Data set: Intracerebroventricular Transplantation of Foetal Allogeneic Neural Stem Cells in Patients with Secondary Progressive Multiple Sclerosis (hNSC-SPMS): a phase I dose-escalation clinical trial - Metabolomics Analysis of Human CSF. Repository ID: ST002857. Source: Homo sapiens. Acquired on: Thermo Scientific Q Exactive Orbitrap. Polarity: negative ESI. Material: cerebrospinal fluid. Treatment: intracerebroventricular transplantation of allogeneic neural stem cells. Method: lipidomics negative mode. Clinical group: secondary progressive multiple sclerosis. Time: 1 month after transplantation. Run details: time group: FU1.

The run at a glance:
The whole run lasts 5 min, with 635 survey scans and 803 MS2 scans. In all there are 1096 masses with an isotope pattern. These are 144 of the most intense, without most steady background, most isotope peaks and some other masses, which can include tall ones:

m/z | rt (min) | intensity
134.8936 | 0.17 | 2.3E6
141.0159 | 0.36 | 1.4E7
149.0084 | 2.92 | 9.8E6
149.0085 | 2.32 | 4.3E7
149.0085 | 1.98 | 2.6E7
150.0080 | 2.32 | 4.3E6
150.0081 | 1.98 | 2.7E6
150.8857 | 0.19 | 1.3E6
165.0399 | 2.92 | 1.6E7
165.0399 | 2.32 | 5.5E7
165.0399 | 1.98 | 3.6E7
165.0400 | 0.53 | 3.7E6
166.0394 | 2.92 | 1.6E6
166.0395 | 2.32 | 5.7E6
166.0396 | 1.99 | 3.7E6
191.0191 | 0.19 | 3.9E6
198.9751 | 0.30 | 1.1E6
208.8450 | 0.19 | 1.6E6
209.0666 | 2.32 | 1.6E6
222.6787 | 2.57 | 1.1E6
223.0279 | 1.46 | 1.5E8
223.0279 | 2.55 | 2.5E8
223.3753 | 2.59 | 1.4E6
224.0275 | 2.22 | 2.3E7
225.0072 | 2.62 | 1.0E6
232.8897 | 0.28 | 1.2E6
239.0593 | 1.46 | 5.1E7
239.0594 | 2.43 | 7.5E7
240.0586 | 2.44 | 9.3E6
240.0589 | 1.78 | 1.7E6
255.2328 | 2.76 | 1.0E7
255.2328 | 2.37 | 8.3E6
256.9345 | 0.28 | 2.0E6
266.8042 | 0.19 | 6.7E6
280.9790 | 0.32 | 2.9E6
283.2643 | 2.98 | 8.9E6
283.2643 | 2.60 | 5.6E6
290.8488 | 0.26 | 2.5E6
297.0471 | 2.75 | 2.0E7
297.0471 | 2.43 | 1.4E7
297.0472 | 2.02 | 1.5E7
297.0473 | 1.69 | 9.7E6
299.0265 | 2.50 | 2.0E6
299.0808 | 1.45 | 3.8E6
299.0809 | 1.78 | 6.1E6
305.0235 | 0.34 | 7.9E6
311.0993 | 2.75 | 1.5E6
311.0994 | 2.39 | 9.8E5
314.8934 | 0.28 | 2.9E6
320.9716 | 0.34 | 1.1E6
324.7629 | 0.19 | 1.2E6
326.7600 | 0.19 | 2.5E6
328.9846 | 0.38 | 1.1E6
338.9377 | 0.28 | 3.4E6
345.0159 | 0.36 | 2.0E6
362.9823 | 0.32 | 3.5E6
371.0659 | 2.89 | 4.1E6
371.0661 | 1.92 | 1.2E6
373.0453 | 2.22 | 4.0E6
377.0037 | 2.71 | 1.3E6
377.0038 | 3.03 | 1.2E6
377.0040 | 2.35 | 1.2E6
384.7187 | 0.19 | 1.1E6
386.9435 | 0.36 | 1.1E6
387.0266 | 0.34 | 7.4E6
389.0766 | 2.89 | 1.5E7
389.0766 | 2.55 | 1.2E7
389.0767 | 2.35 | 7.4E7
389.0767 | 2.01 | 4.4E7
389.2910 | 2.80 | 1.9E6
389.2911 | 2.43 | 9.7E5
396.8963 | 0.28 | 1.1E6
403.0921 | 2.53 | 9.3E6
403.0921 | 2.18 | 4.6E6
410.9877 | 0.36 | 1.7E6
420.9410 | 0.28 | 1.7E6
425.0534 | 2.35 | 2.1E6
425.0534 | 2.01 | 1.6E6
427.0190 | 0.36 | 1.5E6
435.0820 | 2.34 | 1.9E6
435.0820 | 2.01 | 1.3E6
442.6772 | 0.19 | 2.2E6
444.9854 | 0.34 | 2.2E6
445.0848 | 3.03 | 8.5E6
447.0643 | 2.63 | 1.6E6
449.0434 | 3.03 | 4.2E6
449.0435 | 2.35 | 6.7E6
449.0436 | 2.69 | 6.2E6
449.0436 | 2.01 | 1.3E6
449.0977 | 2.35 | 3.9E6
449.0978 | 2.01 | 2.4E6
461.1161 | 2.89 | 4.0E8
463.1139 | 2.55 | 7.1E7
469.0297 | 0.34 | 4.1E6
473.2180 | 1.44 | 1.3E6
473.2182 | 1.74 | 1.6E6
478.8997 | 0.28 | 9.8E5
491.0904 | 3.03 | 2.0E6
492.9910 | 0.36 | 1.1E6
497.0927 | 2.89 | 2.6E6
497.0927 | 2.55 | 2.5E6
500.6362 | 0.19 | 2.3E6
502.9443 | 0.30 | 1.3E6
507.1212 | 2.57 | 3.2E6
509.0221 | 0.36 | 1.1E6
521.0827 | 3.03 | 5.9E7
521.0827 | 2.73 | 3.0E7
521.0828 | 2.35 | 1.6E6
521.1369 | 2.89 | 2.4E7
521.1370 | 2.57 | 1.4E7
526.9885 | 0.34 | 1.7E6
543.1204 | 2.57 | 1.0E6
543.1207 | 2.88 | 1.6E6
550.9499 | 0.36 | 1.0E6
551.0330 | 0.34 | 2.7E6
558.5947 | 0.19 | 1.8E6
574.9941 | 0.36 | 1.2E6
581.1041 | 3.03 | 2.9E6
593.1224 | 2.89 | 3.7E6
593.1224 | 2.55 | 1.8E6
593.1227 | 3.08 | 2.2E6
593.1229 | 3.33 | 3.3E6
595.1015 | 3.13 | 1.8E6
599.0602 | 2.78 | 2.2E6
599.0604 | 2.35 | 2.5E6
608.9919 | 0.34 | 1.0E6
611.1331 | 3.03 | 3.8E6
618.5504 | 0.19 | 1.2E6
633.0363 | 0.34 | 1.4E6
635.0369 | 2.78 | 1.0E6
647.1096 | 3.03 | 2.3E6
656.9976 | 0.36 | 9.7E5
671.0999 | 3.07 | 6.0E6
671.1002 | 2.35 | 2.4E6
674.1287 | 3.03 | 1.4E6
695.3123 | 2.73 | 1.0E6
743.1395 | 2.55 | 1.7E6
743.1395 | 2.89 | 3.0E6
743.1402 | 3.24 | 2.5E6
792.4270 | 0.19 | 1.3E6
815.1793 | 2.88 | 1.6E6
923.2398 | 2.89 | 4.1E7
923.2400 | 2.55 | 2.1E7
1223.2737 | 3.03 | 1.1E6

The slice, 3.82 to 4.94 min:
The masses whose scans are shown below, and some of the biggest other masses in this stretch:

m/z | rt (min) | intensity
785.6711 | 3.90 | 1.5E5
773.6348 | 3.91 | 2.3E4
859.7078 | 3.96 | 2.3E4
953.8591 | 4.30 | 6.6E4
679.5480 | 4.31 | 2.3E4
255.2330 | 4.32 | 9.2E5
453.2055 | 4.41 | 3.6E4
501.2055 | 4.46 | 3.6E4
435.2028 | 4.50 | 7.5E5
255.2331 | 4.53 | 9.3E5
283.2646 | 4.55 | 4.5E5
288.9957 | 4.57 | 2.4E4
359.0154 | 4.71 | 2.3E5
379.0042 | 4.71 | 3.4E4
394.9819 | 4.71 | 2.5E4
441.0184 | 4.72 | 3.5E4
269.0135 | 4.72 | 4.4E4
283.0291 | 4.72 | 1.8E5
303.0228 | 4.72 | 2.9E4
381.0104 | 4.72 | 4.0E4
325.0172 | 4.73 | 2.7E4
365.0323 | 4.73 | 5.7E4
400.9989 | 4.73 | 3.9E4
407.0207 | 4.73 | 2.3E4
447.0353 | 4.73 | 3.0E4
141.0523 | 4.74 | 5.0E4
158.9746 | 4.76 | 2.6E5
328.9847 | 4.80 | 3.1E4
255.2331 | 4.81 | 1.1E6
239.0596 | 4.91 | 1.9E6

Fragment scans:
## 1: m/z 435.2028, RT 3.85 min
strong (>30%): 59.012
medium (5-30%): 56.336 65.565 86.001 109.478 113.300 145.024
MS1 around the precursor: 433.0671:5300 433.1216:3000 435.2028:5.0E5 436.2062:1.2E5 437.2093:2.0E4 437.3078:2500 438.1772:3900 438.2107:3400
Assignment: Best ion formula, uncertain: C23H31O8-. This scan alone may not settle the call.

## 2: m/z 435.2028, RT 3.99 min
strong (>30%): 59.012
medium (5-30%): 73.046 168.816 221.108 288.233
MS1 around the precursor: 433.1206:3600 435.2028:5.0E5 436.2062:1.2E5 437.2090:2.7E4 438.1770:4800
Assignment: Best ion formula, uncertain: C23H31O8-. This scan alone may not settle the call.

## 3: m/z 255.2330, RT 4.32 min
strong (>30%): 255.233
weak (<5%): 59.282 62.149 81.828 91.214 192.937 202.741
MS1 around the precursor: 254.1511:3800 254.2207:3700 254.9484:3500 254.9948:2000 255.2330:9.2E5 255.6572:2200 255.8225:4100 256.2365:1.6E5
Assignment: Best ion formula, uncertain: C16H31O2-. This scan alone may not settle the call.

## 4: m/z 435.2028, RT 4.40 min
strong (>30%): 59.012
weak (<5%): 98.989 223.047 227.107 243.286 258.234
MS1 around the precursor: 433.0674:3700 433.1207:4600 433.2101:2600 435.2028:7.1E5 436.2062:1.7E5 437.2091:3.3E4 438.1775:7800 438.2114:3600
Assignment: Ion formula C23H31O8-; adduct and structure open. This scan alone may not settle the call.

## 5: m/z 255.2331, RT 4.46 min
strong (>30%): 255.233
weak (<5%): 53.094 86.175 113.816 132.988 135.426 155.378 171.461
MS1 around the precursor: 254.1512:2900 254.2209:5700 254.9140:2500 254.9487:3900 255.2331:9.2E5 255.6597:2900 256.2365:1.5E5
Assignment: Ion formula C16H31O2-; adduct and structure open. This scan alone may not settle the call.

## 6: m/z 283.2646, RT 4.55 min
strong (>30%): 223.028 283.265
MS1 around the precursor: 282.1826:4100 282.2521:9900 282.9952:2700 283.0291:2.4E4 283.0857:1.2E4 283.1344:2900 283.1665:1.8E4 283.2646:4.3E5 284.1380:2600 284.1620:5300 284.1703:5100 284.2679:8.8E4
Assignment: Best ion formula, uncertain: C18H35O2-. Some main peaks are unassigned, so the spectrum may be mixed.

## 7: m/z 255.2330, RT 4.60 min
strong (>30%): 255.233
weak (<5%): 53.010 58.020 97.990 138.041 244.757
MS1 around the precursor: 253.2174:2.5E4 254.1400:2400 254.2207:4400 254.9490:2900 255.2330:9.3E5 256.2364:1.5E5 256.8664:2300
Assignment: Best ion formula, uncertain: C16H31O2-.

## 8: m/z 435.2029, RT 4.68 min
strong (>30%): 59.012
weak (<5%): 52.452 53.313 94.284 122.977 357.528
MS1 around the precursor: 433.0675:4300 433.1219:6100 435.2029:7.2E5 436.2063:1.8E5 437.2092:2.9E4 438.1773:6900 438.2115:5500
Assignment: Best ion formula, uncertain: C23H31O8-. This scan alone may not settle the call.

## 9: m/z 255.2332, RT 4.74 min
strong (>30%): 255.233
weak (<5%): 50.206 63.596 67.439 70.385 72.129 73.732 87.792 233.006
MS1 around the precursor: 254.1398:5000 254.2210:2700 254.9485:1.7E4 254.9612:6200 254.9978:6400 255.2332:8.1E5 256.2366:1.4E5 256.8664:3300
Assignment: Best ion formula, uncertain: C16H31O2-. This scan alone may not settle the call.

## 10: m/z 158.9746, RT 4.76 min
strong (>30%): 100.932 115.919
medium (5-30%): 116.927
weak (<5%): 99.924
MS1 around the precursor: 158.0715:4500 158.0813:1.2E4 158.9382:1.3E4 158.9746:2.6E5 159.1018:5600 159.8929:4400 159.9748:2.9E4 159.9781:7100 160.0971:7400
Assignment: Likely inorganic or metal-containing ion. Confidence 0.80.

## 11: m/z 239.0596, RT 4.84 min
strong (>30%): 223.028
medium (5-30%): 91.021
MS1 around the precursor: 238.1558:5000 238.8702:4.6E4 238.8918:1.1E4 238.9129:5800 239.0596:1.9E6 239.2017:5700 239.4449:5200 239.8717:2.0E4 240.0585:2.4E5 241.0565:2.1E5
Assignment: Tentative formulas, best first: C11H12ClN2O2- 0.17.

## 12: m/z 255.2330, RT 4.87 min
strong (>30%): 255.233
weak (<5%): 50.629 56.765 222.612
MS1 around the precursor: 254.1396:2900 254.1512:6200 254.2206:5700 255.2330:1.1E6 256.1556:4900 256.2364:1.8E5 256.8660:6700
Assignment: Best ion formula, uncertain: C16H31O2-. This scan alone may not settle the call.

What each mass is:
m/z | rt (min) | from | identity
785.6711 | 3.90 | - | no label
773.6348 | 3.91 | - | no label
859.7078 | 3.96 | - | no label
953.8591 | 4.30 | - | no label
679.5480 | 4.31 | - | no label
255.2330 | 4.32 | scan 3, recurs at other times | tentatively C16H31O2- (perhaps background, or a peak's tail)
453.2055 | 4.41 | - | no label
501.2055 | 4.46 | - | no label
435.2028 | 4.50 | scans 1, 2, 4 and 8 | tentatively C23H31O8-
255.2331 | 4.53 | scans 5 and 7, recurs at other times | probably C16H31O2- (perhaps background, or a peak's tail)
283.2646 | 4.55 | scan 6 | tentatively C18H35O2- (the spectrum may be mixed)
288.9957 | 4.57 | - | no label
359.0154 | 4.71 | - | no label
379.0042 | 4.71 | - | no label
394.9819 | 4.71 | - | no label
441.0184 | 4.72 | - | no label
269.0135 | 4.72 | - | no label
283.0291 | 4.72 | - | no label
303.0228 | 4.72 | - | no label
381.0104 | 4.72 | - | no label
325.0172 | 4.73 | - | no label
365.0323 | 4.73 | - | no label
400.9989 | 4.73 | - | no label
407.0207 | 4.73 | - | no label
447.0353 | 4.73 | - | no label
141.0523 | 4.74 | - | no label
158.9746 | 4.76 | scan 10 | probably an inorganic or metal-containing ion
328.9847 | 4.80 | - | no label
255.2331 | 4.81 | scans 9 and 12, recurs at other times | tentatively C16H31O2- (perhaps background, or a peak's tail)
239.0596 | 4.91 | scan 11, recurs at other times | no label (perhaps background, or a peak's tail)